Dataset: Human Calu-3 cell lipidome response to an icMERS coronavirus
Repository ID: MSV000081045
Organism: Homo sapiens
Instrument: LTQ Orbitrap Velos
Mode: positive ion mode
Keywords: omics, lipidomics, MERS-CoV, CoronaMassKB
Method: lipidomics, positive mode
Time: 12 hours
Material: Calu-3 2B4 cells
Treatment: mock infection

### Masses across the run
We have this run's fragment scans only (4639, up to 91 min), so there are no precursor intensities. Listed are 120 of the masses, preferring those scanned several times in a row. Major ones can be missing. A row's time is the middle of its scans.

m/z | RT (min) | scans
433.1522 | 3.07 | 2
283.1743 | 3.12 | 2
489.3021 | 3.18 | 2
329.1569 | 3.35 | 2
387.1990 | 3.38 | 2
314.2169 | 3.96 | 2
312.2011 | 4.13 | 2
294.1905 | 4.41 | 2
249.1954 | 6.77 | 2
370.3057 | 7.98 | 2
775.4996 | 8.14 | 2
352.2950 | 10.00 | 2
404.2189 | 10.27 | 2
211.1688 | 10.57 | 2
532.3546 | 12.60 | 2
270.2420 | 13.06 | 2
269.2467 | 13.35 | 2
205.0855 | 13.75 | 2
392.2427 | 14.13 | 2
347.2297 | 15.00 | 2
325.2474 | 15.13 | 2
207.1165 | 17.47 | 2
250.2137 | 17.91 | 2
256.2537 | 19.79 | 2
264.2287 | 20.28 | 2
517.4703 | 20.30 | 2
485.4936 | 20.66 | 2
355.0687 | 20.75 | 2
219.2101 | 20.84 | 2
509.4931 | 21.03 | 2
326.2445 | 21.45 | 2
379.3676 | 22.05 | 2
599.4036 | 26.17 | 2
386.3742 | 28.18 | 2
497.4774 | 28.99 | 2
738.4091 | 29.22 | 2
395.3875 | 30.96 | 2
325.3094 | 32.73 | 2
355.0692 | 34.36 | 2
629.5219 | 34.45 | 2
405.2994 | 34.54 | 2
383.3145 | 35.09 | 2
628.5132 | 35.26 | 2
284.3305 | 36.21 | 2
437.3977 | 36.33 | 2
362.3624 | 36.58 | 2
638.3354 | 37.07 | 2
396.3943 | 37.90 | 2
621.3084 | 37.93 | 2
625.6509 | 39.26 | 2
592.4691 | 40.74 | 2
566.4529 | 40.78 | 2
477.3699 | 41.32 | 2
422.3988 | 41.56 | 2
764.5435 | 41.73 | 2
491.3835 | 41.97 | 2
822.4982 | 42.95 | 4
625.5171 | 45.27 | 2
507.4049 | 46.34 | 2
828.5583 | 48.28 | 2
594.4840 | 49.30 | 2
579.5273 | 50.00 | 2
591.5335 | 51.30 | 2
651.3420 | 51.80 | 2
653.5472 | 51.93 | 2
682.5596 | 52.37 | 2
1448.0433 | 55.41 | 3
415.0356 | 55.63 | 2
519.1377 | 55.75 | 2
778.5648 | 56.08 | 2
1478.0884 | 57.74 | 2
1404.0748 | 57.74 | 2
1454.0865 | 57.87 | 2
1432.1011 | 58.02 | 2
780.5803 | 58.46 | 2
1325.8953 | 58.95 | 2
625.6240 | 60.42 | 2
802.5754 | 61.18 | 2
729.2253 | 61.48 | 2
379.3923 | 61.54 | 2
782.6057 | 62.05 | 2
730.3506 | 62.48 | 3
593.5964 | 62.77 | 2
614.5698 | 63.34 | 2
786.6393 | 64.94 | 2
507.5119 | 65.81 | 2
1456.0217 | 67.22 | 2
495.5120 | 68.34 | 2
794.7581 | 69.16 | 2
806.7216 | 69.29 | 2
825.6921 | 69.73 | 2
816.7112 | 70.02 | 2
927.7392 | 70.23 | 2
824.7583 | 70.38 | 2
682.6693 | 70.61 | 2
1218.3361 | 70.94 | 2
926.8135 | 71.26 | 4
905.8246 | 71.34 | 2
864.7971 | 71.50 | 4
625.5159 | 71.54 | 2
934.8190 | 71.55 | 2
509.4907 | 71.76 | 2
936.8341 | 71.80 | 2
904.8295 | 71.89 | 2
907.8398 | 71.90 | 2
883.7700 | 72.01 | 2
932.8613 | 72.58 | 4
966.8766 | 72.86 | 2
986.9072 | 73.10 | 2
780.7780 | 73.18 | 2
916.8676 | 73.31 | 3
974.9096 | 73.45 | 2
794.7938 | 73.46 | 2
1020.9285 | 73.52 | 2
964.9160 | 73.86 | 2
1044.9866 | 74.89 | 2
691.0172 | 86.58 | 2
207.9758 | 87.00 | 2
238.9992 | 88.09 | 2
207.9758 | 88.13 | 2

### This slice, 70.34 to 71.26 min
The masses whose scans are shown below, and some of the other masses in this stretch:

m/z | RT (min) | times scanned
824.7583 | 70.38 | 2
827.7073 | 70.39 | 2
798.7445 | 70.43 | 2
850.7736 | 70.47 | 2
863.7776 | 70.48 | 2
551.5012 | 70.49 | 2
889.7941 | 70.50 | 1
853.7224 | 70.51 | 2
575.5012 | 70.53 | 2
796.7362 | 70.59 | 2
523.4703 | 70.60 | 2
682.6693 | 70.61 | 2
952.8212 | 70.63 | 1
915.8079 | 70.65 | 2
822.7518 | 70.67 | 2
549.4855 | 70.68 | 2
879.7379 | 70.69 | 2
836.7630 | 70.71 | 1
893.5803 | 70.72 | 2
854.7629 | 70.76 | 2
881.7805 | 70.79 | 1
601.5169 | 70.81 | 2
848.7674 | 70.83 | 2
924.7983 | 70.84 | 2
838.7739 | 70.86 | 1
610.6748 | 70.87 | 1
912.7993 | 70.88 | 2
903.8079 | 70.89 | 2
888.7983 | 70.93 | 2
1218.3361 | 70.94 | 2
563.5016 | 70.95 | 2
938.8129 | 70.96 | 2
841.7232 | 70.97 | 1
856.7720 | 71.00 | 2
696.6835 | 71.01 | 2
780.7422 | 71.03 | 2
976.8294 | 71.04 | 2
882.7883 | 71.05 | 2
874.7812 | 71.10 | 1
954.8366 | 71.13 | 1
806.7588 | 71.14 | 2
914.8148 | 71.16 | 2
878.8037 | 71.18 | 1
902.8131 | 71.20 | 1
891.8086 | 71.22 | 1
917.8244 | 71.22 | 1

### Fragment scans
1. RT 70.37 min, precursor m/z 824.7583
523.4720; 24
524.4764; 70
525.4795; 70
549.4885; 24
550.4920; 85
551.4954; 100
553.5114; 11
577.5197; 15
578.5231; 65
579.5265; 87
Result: Best ion formula, uncertain: C51H100NO6+. The selected precursor is its M+2 isotope peak.

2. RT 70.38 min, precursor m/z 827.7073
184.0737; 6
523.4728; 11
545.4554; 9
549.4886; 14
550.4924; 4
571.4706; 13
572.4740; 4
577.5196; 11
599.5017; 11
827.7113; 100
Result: Unknown.

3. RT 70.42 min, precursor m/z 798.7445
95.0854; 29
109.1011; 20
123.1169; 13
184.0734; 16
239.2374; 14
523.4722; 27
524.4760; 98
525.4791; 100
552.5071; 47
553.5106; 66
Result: Fragments with one fitting formula: 123.1169 C9H15+, 109.1011 C8H13+, 95.0854 C7H11+.

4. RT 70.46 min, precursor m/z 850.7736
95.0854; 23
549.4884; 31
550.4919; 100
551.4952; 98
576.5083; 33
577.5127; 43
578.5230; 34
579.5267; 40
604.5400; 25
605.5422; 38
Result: Best ion formula, uncertain: C53H102NO6+. The selected precursor is its M+2 isotope peak.

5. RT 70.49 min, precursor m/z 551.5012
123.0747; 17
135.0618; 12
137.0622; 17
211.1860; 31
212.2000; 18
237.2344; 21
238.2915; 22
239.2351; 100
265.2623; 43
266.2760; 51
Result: The ion is C35H67O4+. A better scan would help confirm this.

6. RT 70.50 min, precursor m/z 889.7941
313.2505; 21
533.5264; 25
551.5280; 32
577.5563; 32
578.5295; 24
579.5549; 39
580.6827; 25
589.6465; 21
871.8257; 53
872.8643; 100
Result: Best ion formula, uncertain: C55H105N2O6+. Another ion of the same compound would help confirm this.

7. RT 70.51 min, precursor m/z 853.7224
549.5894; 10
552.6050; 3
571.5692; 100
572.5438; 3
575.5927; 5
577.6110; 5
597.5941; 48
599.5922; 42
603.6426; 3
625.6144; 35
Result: The ion is C53H98NaO6+. A better scan would help confirm this.

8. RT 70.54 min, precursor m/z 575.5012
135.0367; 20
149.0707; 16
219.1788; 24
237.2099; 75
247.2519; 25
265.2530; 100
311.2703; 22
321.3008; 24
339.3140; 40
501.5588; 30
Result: Best ion formula, uncertain: C37H67O4+. A better scan would help confirm this.

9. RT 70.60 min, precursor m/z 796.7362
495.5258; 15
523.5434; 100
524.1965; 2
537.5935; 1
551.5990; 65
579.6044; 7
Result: Best ion formula, uncertain: C49H98NO6+.

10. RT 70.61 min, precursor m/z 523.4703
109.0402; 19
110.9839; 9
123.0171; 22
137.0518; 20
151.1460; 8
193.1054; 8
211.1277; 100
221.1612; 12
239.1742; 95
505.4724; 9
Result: The ion is C33H63O4+. A better scan would help confirm this.

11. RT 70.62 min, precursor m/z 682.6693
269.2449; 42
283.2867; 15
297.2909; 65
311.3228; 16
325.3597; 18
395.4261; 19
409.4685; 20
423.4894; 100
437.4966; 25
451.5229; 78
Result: Best ion formula, uncertain: C43H88NO4+.

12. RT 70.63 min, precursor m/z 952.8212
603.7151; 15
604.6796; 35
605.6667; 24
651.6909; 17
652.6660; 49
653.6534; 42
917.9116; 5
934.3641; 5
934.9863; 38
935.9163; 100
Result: The ion is C61H108NO6+. The selected precursor is its M+2 isotope peak.

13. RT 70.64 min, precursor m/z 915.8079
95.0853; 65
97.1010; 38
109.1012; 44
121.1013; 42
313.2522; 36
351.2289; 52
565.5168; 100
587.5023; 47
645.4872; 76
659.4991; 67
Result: Best ion formula, uncertain: C57H107N2O6+. Another ion of the same compound would help confirm this.

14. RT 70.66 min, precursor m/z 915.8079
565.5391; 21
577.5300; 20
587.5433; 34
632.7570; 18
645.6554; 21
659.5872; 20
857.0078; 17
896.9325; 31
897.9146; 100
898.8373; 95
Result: Best ion formula, uncertain: C57H107N2O6+. Another ion of the same compound would help confirm this.

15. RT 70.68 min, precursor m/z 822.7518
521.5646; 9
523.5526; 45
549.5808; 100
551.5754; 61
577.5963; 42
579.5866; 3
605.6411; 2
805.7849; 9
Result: Best ion formula, uncertain: C51H100NO6+. A better scan would help confirm this.

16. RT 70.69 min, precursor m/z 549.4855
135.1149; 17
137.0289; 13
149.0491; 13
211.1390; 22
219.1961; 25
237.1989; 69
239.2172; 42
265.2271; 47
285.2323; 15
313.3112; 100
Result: Best ion formula, uncertain: C35H65O4+.

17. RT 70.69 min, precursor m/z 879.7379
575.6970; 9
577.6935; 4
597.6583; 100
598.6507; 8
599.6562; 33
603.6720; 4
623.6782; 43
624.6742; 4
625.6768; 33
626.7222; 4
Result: The ion is C55H100NaO6+. A better scan would help confirm this.

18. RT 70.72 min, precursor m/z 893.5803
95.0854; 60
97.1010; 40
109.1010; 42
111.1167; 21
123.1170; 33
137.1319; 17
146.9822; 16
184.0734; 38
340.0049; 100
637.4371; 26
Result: Fragments with one fitting formula: 123.1170 C9H15+, 111.1167 C8H15+, 109.1010 C8H13+, 97.1010 C7H13+, 95.0854 C7H11+.

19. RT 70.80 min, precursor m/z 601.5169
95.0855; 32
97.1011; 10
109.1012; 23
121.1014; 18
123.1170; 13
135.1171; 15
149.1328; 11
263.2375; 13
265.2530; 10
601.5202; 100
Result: Likely formula C39H70O5 ([M+H-H2O]+, ion C39H69O4+).

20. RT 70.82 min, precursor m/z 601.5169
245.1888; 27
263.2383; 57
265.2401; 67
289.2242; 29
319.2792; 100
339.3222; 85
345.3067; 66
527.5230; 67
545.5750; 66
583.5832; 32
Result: Best ion formula, uncertain: C39H69O4+. A better scan would help confirm this.

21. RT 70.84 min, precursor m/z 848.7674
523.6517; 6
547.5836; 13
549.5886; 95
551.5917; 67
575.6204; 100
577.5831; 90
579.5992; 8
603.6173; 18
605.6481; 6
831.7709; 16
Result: Best ion formula, uncertain: C53H102NO6+. A better scan would help confirm this.

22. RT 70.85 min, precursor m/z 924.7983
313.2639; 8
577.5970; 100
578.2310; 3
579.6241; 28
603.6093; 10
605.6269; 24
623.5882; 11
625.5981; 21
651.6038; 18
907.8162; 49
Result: Best ion formula, uncertain: C59H106NO6+.

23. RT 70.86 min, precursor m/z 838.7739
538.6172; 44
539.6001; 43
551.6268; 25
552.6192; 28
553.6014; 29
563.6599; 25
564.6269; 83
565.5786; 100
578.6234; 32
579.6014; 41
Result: Best ion formula, uncertain: C52H102NO6+. The selected precursor is its M+2 isotope peak.

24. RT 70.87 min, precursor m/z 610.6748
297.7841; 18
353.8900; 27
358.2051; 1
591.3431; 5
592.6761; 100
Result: Likely inorganic or metal-containing ion.

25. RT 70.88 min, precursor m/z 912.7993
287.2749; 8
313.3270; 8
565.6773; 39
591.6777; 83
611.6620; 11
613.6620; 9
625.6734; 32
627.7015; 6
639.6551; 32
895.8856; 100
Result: Best ion formula, uncertain: C58H106NO6+.

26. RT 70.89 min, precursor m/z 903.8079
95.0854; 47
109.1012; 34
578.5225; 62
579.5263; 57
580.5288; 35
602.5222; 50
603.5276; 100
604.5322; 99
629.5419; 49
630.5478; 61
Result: The ion is C56H107N2O6+. Another ion of the same compound would help confirm this.

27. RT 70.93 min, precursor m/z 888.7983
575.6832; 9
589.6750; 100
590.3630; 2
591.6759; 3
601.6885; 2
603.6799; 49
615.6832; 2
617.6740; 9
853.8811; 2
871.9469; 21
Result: The ion is C56H106NO6+. A better scan would help confirm this.

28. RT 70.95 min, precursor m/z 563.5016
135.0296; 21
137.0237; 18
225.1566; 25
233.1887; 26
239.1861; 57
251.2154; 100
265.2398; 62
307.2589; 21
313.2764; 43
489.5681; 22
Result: The ion is C36H67O4+. A better scan would help confirm this.

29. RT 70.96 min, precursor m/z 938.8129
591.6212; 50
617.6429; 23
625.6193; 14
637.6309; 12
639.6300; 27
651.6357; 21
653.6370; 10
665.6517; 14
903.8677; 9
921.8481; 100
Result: Best ion formula, uncertain: C60H108NO6+.

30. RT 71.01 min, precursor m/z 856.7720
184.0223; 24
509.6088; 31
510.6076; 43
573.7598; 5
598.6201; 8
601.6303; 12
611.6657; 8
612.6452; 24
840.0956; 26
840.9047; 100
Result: Best ion formula, uncertain: C55H102NO5+. A better scan would help confirm this.

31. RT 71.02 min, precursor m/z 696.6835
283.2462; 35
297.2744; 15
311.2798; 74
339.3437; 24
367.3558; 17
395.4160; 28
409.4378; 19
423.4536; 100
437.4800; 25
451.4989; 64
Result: Best ion formula, uncertain: C44H90NO4+. A better scan would help confirm this.

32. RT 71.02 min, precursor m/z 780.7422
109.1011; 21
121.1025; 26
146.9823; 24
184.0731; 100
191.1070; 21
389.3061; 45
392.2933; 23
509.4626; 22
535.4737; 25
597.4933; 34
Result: Fragments with one fitting formula: 109.1011 C8H13+.

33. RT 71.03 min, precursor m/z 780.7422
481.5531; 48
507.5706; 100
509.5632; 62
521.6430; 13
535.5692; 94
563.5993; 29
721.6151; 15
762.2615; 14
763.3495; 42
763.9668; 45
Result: Best ion formula, uncertain: C49H98NO5+.

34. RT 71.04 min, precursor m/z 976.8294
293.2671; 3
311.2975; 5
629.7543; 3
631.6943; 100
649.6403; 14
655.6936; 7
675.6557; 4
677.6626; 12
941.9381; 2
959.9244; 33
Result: Best ion formula, uncertain: C63H110NO6+. A better scan would help confirm this.

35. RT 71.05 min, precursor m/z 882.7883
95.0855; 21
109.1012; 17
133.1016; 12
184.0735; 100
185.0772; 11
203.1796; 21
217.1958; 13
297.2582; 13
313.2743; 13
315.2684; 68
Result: Fragments with one fitting formula: 133.1016 C10H13+, 109.1012 C8H13+, 95.0855 C7H11+.

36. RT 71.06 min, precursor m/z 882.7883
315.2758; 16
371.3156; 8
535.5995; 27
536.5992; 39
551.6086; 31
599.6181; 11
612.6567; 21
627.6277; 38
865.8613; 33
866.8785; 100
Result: Best ion formula, uncertain: C57H104NO5+. A better scan would help confirm this.

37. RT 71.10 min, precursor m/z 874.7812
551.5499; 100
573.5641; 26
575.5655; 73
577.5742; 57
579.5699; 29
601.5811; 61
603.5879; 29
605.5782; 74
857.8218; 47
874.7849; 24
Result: Best ion formula, uncertain: C55H104NO6+. A better scan would help confirm this.

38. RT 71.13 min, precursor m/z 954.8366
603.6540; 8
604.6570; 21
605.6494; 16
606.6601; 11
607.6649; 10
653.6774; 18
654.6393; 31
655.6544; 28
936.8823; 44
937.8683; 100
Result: Best ion formula, uncertain: C61H110NO6+. The selected precursor is its M+2 isotope peak.

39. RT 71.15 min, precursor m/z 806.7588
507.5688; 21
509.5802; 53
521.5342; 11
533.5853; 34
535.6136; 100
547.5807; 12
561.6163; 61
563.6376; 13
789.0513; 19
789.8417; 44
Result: Best ion formula, uncertain: C51H100NO5+. A better scan would help confirm this.

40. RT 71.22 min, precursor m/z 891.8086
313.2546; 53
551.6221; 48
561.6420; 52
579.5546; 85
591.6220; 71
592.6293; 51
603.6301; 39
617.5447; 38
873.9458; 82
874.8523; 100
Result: Best ion formula, uncertain: C55H107N2O6+. Another ion of the same compound would help confirm this.

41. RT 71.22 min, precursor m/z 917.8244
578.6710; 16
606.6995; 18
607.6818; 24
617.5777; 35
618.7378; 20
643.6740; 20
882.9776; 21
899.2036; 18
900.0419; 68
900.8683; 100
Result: Best ion formula, uncertain: C57H109N2O6+. A better scan would help confirm this.

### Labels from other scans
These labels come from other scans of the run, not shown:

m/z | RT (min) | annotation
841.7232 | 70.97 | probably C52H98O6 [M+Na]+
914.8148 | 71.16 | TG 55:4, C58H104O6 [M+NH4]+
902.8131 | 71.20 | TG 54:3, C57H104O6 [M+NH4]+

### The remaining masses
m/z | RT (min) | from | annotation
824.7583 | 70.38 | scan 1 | perhaps an isotope peak of C51H100NO6+
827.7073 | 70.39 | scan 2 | not assigned
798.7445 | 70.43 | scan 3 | not assigned
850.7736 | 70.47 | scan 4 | perhaps an isotope peak of C53H102NO6+
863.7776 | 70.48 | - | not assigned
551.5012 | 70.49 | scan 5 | probably C35H67O4+
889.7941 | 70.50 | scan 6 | tentatively C55H105N2O6+
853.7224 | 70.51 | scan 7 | probably C53H98NaO6+
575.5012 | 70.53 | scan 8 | tentatively C37H67O4+
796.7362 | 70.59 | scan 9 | tentatively C49H98NO6+
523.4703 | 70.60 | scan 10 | probably C33H63O4+
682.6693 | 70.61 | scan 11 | tentatively C43H88NO4+
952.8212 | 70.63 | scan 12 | perhaps an isotope peak of C61H108NO6+
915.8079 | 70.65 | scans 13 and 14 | tentatively C57H107N2O6+
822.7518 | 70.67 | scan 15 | tentatively C51H100NO6+
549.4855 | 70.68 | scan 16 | tentatively C35H65O4+
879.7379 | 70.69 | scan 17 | probably C55H100NaO6+
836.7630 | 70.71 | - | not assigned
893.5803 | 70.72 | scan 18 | not assigned
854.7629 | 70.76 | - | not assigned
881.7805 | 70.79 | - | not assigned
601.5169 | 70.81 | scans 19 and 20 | probably C39H70O5 [M+H-H2O]+
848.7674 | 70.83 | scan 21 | tentatively C53H102NO6+
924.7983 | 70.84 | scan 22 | tentatively C59H106NO6+
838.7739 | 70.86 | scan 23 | perhaps an isotope peak of C52H102NO6+
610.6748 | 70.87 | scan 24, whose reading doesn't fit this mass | not assigned
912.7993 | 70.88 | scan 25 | tentatively C58H106NO6+
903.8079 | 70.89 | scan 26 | probably C56H107N2O6+
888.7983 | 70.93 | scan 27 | probably C56H106NO6+
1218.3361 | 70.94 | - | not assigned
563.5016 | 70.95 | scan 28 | probably C36H67O4+
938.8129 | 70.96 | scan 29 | tentatively C60H108NO6+
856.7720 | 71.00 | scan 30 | tentatively C55H102NO5+
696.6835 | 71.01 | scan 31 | tentatively C44H90NO4+
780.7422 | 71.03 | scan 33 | tentatively C49H98NO5+
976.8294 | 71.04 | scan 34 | tentatively C63H110NO6+
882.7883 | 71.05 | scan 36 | tentatively C57H104NO5+
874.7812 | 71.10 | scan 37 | tentatively C55H104NO6+
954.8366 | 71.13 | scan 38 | perhaps an isotope peak of C61H110NO6+
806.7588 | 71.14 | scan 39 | tentatively C51H100NO5+
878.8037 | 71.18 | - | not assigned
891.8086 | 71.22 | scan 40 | tentatively C55H107N2O6+
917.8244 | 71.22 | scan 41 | tentatively C57H109N2O6+